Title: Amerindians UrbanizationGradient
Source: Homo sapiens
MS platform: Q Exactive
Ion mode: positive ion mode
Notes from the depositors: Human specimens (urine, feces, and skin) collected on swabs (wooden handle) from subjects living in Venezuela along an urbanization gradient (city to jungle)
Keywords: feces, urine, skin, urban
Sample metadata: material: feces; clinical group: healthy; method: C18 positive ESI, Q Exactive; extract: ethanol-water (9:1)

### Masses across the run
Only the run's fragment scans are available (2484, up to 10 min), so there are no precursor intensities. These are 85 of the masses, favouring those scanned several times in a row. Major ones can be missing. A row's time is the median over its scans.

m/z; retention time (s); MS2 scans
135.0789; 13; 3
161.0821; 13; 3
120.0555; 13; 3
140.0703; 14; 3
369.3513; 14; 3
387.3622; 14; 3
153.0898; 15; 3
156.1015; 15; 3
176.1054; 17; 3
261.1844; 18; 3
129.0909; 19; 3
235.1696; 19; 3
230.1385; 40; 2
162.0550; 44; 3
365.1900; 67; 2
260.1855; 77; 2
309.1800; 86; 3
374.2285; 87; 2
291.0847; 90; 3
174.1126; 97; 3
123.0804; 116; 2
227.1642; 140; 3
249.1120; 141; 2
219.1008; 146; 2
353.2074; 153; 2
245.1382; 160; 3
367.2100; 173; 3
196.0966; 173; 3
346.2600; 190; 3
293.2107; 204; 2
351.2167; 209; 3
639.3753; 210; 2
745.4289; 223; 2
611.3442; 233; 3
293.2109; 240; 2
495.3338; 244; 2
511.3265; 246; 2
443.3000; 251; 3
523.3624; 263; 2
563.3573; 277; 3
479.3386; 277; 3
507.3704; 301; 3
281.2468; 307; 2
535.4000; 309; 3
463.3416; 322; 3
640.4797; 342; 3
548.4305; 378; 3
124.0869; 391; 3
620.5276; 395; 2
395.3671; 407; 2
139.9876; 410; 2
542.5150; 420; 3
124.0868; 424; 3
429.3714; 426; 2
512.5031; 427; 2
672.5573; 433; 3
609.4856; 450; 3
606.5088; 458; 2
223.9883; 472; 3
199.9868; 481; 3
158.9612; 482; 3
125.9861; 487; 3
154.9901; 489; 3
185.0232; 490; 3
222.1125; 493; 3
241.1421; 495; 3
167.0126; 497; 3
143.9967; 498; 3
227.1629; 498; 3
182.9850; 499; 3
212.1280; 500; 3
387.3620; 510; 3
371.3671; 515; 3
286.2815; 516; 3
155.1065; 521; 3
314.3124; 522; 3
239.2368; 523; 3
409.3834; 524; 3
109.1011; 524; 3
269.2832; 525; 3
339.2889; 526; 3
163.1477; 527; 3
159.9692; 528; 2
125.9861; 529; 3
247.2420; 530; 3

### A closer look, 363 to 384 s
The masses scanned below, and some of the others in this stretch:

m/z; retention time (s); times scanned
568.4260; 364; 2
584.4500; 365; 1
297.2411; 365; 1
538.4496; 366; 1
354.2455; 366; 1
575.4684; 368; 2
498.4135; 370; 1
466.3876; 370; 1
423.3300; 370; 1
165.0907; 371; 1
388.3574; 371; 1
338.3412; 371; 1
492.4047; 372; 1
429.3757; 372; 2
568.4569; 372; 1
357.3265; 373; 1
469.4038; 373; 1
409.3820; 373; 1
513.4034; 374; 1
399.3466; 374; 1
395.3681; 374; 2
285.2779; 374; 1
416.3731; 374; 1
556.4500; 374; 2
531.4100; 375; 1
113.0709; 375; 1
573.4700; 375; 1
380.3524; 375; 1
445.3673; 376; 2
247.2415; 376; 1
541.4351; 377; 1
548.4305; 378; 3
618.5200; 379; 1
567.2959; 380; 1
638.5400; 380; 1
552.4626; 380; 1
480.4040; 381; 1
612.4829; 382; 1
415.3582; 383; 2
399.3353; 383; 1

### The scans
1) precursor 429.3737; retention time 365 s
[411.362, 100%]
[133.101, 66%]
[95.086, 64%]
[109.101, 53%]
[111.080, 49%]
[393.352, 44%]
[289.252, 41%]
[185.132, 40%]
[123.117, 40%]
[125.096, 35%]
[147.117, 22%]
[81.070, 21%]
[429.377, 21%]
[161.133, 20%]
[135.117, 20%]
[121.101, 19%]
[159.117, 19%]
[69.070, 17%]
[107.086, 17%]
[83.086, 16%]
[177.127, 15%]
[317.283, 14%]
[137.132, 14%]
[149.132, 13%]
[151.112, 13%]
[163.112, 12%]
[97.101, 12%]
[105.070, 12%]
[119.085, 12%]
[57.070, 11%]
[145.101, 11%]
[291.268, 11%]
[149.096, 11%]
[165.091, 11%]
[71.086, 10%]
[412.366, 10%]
Likely formula C29H48O2 ([M+H]+, ion C29H49O2+). Estimated probability 0.91. Class: Steroids and steroid derivatives.
Fragment ions: m/z 57.070 C4H9+; m/z 69.070 C5H9+; m/z 71.086 C5H11+; m/z 81.070 C6H9+; m/z 83.086 C6H11+; m/z 95.086 C7H11+; m/z 97.101 C7H13+; m/z 105.070 C8H9+; m/z 107.086 C8H11+; m/z 109.101 C8H13+; m/z 111.080 C7H11O+; m/z 119.085 C9H11+; m/z 123.117 C9H15+; m/z 125.096 C8H13O+; m/z 137.132 C10H17+; m/z 145.101 C11H13+; m/z 147.117 C11H15+; m/z 149.096 C10H13O+; m/z 149.132 C11H17+; m/z 151.112 C10H15O+; m/z 159.117 C12H15+; m/z 161.133 C12H17+; m/z 163.112 C11H15O+; m/z 165.091 C10H13O2+; m/z 177.127 C12H17O+; m/z 185.132 C14H17+; m/z 289.252 C20H33O+; m/z 291.268 C20H35O+; m/z 317.283 C22H37O+; m/z 393.352 C29H45+ loss of 2 H2O; m/z 411.362 C29H47O+ loss of H2O; m/z 429.377 precursor

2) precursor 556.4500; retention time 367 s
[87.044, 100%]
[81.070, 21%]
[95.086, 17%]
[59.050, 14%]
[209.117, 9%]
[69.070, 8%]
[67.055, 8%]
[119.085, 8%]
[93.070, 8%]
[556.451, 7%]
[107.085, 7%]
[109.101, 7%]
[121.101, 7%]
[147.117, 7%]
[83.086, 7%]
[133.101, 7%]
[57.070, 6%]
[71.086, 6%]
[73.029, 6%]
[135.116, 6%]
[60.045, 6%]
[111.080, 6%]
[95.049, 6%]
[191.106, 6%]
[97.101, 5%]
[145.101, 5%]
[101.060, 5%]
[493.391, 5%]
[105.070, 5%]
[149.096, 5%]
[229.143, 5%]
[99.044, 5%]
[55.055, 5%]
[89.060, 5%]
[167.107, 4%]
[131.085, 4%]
Small ions: 147.117 C11H15+, 145.101 C11H13+, 119.085 C9H11+, 109.101 C8H13+, 107.085 C8H11+, 97.101 C7H13+, 95.086 C7H11+, 93.070 C7H9+, 87.044 C4H7O2+, 83.086 C6H11+, 81.070 C6H9+, 73.029 C3H5O2+, 71.086 C5H11+, 69.070 C5H9+, 67.055 C5H7+, 60.045 C2H6NO+, 59.050 C3H7O+, 57.070 C4H9+. No formula scored well. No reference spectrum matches.

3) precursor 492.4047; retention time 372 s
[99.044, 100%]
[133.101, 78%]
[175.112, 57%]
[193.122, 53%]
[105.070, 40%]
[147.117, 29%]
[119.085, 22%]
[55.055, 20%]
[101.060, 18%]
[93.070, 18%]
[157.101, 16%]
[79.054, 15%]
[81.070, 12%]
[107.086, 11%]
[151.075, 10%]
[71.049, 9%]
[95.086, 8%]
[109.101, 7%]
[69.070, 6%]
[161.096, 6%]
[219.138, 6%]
Best ion formula, uncertain: C30H54NO4+. Another ion of the same compound would help confirm this. Estimated probability 0.84.
Fragment ions: m/z 55.055 C4H7+; m/z 69.070 C5H9+; m/z 71.049 C4H7O+; m/z 79.054 C6H7+; m/z 81.070 C6H9+; m/z 93.070 C7H9+; m/z 95.086 C7H11+; m/z 99.044 C5H7O2+; m/z 101.060 C5H9O2+; m/z 105.070 C8H9+; m/z 107.086 C8H11+; m/z 109.101 C8H13+; m/z 119.085 C9H11+; m/z 147.117 C11H15+; m/z 151.075 C9H11O2+; m/z 157.101 C12H13+; m/z 161.096 C11H13O+; m/z 175.112 C12H15O+; m/z 193.122 C12H17O2+; m/z 219.138 C14H19O2+

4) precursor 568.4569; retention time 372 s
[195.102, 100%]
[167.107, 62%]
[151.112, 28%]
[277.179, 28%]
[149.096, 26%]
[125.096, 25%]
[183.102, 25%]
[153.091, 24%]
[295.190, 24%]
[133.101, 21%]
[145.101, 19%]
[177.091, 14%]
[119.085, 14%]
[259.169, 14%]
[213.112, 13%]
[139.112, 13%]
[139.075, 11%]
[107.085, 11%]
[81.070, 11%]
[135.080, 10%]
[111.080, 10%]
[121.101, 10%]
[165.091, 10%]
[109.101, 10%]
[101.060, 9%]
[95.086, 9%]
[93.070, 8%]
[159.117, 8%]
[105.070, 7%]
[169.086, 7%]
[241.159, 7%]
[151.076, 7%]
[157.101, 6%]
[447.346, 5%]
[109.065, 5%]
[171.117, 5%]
Likely formula C33H58O6 ([M+NH4]+, ion C33H62NO6+). Estimated probability 0.98.
Fragment ions: m/z 81.070 C6H9+; m/z 93.070 C7H9+; m/z 95.086 C7H11+; m/z 101.060 C5H9O2+; m/z 105.070 C8H9+; m/z 107.085 C8H11+; m/z 109.065 C7H9O+; m/z 109.101 C8H13+; m/z 111.080 C7H11O+; m/z 119.085 C9H11+; m/z 125.096 C8H13O+; m/z 135.080 C9H11O+; m/z 139.075 C8H11O2+; m/z 139.112 C9H15O+; m/z 145.101 C11H13+; m/z 149.096 C10H13O+; m/z 151.076 C9H11O2+; m/z 151.112 C10H15O+; m/z 153.091 C9H13O2+; m/z 157.101 C12H13+; m/z 159.117 C12H15+; m/z 165.091 C10H13O2+; m/z 167.107 C10H15O2+; m/z 169.086 C9H13O3+; m/z 171.117 C13H15+; m/z 177.091 C11H13O2+; m/z 183.102 C10H15O3+; m/z 195.102 C11H15O3+; m/z 213.112 C11H17O4+; m/z 241.159 C17H21O+; m/z 259.169 C17H23O2+; m/z 277.179 C17H25O3+; m/z 295.190 C17H27O4+

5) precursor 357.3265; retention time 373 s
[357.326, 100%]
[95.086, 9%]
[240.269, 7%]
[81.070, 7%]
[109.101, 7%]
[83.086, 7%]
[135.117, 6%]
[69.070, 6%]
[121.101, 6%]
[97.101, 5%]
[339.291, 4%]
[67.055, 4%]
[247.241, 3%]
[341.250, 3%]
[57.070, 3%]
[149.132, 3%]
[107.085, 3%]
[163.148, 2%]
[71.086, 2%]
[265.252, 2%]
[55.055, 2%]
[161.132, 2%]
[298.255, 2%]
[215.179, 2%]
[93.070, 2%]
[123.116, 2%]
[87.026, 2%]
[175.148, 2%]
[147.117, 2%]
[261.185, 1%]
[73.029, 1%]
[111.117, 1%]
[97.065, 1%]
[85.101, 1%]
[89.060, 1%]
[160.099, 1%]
Precursor loses C3H9N to 298.255. Small ions: 163.148 C12H19+, 161.132 C12H17+, 149.132 C11H17+, 147.117 C11H15+, 111.117 C8H15+, 109.101 C8H13+, 107.085 C8H11+, 97.101 C7H13+, 95.086 C7H11+, 93.070 C7H9+, 89.060 C4H9O2+, 85.101 C6H13+, 83.086 C6H11+, 81.070 C6H9+, 73.029 C3H5O2+, 71.086 C5H11+, 69.070 C5H9+, 67.055 C5H7+, 57.070 C4H9+, 55.055 C4H7+. Ranked ion formulas (unconfirmed): C24H41N2+, score 0.43. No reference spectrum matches.

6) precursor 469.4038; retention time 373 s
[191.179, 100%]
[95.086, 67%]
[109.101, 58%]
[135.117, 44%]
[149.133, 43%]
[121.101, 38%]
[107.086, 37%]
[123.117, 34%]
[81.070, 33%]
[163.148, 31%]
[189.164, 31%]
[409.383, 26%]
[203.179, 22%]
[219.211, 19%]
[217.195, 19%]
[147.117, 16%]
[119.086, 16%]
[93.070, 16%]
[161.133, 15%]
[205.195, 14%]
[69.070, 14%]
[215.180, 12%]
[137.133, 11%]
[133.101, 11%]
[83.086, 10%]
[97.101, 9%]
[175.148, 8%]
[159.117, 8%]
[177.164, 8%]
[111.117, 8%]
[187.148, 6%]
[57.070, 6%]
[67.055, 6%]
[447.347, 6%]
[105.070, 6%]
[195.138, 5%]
Likely formula C32H52O2 ([M+H]+, ion C32H53O2+). Estimated probability 0.76.
Fragment ions: m/z 57.070 C4H9+; m/z 67.055 C5H7+; m/z 69.070 C5H9+; m/z 81.070 C6H9+; m/z 83.086 C6H11+; m/z 93.070 C7H9+; m/z 95.086 C7H11+; m/z 97.101 C7H13+; m/z 105.070 C8H9+; m/z 107.086 C8H11+; m/z 109.101 C8H13+; m/z 111.117 C8H15+; m/z 119.086 C9H11+; m/z 123.117 C9H15+; m/z 137.133 C10H17+; m/z 147.117 C11H15+; m/z 149.133 C11H17+; m/z 159.117 C12H15+; m/z 161.133 C12H17+; m/z 163.148 C12H19+; m/z 175.148 C13H19+; m/z 177.164 C13H21+; m/z 187.148 C14H19+; m/z 189.164 C14H21+; m/z 191.179 C14H23+; m/z 195.138 C12H19O2+; m/z 203.179 C15H23+; m/z 205.195 C15H25+; m/z 215.180 C16H23+; m/z 217.195 C16H25+; m/z 219.211 C16H27+; m/z 409.383 C30H49+ loss of C2H4O2

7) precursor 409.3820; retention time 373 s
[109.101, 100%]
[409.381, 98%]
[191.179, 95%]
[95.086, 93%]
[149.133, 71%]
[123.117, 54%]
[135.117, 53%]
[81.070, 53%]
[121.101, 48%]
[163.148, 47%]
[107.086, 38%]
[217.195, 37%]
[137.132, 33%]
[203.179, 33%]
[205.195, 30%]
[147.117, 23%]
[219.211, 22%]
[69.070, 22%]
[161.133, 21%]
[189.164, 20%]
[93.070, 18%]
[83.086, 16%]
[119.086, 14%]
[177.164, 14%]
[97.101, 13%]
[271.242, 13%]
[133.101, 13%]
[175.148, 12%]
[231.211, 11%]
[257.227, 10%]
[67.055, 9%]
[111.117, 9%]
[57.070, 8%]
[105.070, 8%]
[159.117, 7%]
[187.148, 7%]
Composition C30H49+; not identified further. Estimated probability 1.00.
Fragment ions: m/z 57.070 C4H9+; m/z 67.055 C5H7+; m/z 69.070 C5H9+; m/z 81.070 C6H9+; m/z 83.086 C6H11+; m/z 93.070 C7H9+; m/z 95.086 C7H11+; m/z 97.101 C7H13+; m/z 105.070 C8H9+; m/z 107.086 C8H11+; m/z 109.101 C8H13+; m/z 111.117 C8H15+; m/z 119.086 C9H11+; m/z 123.117 C9H15+; m/z 137.132 C10H17+; m/z 147.117 C11H15+; m/z 149.133 C11H17+; m/z 159.117 C12H15+; m/z 161.133 C12H17+; m/z 163.148 C12H19+; m/z 175.148 C13H19+; m/z 177.164 C13H21+; m/z 187.148 C14H19+; m/z 189.164 C14H21+; m/z 191.179 C14H23+; m/z 203.179 C15H23+; m/z 205.195 C15H25+; m/z 217.195 C16H25+; m/z 219.211 C16H27+; m/z 231.211 C17H27+; m/z 257.227 C19H29+; m/z 271.242 C20H31+; m/z 409.381 precursor

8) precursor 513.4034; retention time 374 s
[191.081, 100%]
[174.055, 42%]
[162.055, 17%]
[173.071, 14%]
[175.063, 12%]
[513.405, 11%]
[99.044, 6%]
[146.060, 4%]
Ranked ion formulas (unconfirmed): C32H53N2O3+, score 0.17. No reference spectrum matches. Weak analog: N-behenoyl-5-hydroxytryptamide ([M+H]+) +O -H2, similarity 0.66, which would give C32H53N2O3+.

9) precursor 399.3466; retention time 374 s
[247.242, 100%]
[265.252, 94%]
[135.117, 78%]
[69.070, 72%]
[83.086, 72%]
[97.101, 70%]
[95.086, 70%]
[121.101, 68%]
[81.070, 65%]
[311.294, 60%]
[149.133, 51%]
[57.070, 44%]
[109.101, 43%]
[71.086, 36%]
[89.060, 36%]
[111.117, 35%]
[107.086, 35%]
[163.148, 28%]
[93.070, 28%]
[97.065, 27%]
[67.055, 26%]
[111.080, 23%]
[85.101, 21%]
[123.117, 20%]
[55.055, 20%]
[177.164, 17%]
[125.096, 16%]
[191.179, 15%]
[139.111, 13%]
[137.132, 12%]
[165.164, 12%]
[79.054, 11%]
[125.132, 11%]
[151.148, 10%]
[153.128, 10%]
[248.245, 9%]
Likely formula C24H46O4 ([M+H]+, ion C24H47O4+). Estimated probability 0.95.
Fragment ions: m/z 55.055 C4H7+; m/z 57.070 C4H9+; m/z 67.055 C5H7+; m/z 69.070 C5H9+; m/z 71.086 C5H11+; m/z 79.054 C6H7+; m/z 81.070 C6H9+; m/z 83.086 C6H11+; m/z 85.101 C6H13+; m/z 93.070 C7H9+; m/z 95.086 C7H11+; m/z 97.065 C6H9O+; m/z 97.101 C7H13+; m/z 107.086 C8H11+; m/z 109.101 C8H13+; m/z 111.080 C7H11O+; m/z 111.117 C8H15+; m/z 123.117 C9H15+; m/z 125.096 C8H13O+; m/z 125.132 C9H17+; m/z 137.132 C10H17+; m/z 139.111 C9H15O+; m/z 149.133 C11H17+; m/z 151.148 C11H19+; m/z 153.128 C10H17O+; m/z 163.148 C12H19+; m/z 165.164 C12H21+; m/z 177.164 C13H21+; m/z 191.179 C14H23+; m/z 265.252 C18H33O+; m/z 311.294 C20H39O2+ loss of C4H8O2

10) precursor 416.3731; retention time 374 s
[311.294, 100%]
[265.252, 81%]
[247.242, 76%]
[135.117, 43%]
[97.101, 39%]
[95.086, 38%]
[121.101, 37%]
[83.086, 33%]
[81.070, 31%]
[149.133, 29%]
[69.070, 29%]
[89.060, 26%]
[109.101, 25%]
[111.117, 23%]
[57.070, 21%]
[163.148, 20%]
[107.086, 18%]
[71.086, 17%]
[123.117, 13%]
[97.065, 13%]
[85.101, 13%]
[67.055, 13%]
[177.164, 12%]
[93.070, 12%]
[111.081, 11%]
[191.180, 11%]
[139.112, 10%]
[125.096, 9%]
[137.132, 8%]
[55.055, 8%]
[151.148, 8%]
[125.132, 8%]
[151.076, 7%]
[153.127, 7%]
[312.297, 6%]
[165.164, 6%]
Elutes with scan 9, and together they fit one molecule, C24H46O4, as [M+H]+ there and [M+NH4]+ here. That would make the ion C24H50NO4+.
Fragment ions: m/z 71.086 C5H11+; m/z 81.070 C6H9+; m/z 83.086 C6H11+; m/z 85.101 C6H13+; m/z 93.070 C7H9+; m/z 95.086 C7H11+; m/z 97.065 C6H9O+; m/z 97.101 C7H13+; m/z 107.086 C8H11+; m/z 109.101 C8H13+; m/z 111.081 C7H11O+; m/z 111.117 C8H15+; m/z 123.117 C9H15+; m/z 125.096 C8H13O+; m/z 125.132 C9H17+; m/z 137.132 C10H17+; m/z 139.112 C9H15O+; m/z 149.133 C11H17+; m/z 151.148 C11H19+; m/z 153.127 C10H17O+; m/z 163.148 C12H19+; m/z 165.164 C12H21+; m/z 177.164 C13H21+; m/z 191.180 C14H23+

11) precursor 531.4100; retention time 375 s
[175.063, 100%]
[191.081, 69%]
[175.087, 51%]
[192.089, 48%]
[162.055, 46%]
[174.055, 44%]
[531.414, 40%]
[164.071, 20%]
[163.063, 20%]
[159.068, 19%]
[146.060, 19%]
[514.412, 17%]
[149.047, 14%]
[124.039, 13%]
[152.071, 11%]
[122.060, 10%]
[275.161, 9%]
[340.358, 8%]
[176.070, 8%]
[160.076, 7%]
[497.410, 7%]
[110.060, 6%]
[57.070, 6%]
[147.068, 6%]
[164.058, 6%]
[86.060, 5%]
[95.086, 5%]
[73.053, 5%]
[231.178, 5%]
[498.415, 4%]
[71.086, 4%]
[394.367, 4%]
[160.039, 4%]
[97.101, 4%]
Small ions: 95.086 C7H11+, 86.060 C4H8NO+, 57.070 C4H9+. No formula scored well. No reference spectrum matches.

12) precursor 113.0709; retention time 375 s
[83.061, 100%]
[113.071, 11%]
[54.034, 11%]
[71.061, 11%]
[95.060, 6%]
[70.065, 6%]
Likely formula C5H8N2O ([M+H]+, ion C5H9N2O+). Estimated probability 0.76.
Fragment ions: m/z 54.034 C3H4N+ loss of C2H5NO; m/z 70.065 C4H8N+ loss of HNCO; m/z 71.061 C3H7N2+ loss of C2H2O; m/z 83.061 C4H7N2+ loss of CH2O; m/z 95.060 C5H7N2+ loss of H2O; m/z 113.071 precursor

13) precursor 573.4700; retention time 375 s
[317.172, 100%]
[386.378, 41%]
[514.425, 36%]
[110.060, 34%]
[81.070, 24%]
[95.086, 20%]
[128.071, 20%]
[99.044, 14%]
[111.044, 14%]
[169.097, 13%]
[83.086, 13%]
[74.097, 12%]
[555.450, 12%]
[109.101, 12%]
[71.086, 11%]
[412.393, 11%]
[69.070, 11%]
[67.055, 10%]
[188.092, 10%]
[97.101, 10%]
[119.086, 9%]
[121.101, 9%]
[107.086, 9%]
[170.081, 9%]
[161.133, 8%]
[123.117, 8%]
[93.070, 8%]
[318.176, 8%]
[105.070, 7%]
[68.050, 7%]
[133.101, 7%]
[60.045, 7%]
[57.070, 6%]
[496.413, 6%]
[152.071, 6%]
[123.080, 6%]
Small ions: 161.133 C12H17+, 123.117 C9H15+, 119.086 C9H11+, 109.101 C8H13+, 107.086 C8H11+, 105.070 C8H9+, 97.101 C7H13+, 95.086 C7H11+, 93.070 C7H9+, 83.086 C6H11+, 81.070 C6H9+, 74.097 C4H12N+, 71.086 C5H11+, 69.070 C5H9+, 68.050 C4H6N+, 67.055 C5H7+, 60.045 C2H6NO+, 57.070 C4H9+. No formula scored well. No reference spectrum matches.

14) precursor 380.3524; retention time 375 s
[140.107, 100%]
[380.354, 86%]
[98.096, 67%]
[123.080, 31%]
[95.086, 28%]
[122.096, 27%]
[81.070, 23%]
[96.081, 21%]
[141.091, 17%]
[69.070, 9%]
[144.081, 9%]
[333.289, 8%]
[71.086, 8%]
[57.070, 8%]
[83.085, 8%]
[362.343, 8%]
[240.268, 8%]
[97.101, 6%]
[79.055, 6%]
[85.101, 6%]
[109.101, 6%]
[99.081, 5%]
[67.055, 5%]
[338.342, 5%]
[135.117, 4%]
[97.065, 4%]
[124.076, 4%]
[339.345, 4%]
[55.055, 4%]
Best ion formula, uncertain: C24H46NO2+. Estimated probability 0.76.
Fragment ions: m/z 55.055 C4H7+; m/z 57.070 C4H9+; m/z 67.055 C5H7+; m/z 69.070 C5H9+; m/z 71.086 C5H11+; m/z 79.055 C6H7+; m/z 81.070 C6H9+; m/z 83.085 C6H11+; m/z 85.101 C6H13+; m/z 95.086 C7H11+; m/z 96.081 C6H10N+; m/z 97.065 C6H9O+; m/z 97.101 C7H13+; m/z 98.096 C6H12N+; m/z 99.081 C6H11O+; m/z 109.101 C8H13+; m/z 122.096 C8H12N+; m/z 123.080 C8H11O+; m/z 124.076 C7H10NO+; m/z 140.107 C8H14NO+; m/z 141.091 C8H13O2+; m/z 240.268 C16H34N+; m/z 338.342 C22H44NO+ loss of C2H2O; m/z 362.343 C24H44NO+ loss of H2O; m/z 380.354 precursor

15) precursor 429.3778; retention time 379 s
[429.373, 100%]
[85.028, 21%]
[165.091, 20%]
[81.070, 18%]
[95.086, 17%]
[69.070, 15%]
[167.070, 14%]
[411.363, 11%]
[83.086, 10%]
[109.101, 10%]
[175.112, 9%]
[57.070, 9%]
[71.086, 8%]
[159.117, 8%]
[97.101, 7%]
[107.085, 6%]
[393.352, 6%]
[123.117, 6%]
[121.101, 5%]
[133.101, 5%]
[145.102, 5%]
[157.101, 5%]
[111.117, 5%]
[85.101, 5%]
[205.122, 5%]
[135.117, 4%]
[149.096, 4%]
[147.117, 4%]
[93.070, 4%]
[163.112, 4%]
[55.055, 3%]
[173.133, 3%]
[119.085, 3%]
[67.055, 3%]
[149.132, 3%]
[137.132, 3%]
Small ions: 173.133 C13H17+, 159.117 C12H15+, 157.101 C12H13+, 149.132 C11H17+, 147.117 C11H15+, 145.102 C11H13+, 137.132 C10H17+, 123.117 C9H15+, 119.085 C9H11+, 111.117 C8H15+, 109.101 C8H13+, 107.085 C8H11+, 97.101 C7H13+, 95.086 C7H11+, 93.070 C7H9+, 85.101 C6H13+, 85.028 C4H5O2+, 83.086 C6H11+, 81.070 C6H9+, 71.086 C5H11+, 69.070 C5H9+, 67.055 C5H7+, 57.070 C4H9+, 55.055 C4H7+. No formula scored well. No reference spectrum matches.

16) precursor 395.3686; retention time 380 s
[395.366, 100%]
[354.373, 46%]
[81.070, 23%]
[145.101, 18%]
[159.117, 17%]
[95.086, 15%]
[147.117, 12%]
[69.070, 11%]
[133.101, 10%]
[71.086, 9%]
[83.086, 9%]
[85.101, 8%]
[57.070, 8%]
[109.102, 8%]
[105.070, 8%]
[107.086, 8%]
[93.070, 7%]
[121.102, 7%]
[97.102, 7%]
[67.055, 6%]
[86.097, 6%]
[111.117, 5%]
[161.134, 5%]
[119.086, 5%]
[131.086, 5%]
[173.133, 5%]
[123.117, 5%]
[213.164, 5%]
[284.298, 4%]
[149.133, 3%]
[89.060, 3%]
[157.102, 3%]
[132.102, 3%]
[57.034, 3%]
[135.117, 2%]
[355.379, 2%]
Small ions: 173.133 C13H17+, 161.134 C12H17+, 159.117 C12H15+, 157.102 C12H13+, 149.133 C11H17+, 147.117 C11H15+, 145.101 C11H13+, 131.086 C10H11+, 123.117 C9H15+, 119.086 C9H11+, 111.117 C8H15+, 109.102 C8H13+, 107.086 C8H11+, 105.070 C8H9+, 97.102 C7H13+, 95.086 C7H11+, 93.070 C7H9+, 89.060 C4H9O2+, 86.097 C5H12N+, 85.101 C6H13+, 83.086 C6H11+, 81.070 C6H9+, 71.086 C5H11+, 69.070 C5H9+, 67.055 C5H7+, 57.070 C4H9+, 57.034 C3H5O+. No formula scored well. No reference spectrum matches.

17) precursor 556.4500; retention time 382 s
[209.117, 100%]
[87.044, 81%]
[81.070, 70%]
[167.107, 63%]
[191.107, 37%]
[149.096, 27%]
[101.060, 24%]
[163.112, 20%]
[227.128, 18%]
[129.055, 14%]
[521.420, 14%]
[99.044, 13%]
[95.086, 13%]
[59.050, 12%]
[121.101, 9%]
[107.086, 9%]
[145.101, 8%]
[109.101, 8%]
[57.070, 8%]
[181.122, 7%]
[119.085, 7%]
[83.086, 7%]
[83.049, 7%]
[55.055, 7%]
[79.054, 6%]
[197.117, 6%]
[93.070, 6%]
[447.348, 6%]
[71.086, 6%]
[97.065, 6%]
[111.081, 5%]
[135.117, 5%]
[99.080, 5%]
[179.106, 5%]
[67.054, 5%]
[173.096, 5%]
Small ions: 145.101 C11H13+, 119.085 C9H11+, 109.101 C8H13+, 107.086 C8H11+, 95.086 C7H11+, 93.070 C7H9+, 87.044 C4H7O2+, 83.086 C6H11+, 81.070 C6H9+, 79.054 C6H7+, 71.086 C5H11+, 67.054 C5H7+, 59.050 C3H7O+, 57.070 C4H9+, 55.055 C4H7+. No formula scored well. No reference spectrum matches.

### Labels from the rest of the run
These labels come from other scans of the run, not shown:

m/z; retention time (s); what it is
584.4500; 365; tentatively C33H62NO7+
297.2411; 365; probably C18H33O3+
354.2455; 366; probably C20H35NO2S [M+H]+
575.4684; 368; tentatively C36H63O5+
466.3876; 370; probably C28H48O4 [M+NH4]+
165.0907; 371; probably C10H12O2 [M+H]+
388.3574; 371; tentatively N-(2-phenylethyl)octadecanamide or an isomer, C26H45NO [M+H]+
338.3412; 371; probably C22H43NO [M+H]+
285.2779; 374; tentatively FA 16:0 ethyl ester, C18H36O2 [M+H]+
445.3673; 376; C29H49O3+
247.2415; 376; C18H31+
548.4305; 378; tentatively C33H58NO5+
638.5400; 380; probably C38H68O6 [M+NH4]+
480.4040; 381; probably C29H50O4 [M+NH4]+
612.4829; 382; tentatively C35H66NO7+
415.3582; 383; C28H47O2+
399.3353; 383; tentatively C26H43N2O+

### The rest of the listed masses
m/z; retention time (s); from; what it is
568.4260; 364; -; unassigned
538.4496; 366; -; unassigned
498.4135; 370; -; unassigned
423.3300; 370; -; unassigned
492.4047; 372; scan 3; tentatively C30H54NO4+
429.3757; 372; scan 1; probably C29H48O2 [M+H]+
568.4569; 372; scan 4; probably C33H58O6 [M+NH4]+
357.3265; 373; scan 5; unassigned
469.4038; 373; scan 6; probably C32H52O2 [M+H]+
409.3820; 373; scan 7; C30H49+
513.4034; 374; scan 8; unassigned
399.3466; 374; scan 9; probably C24H46O4 [M+H]+
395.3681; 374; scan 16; unassigned
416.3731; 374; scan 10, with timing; probably [M+NH4]+ of the molecule that gives 399.3466 (C24H46O4)
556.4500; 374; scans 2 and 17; unassigned
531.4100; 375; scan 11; unassigned
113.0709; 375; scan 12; probably C5H8N2O [M+H]+
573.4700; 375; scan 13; unassigned
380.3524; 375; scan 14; tentatively C24H46NO2+
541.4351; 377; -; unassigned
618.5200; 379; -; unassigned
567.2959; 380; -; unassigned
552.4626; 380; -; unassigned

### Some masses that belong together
- At 374 s, 2 masses probably come from one molecule, C24H46O4: 399.3466 [M+H]+ and 416.3731 [M+NH4]+.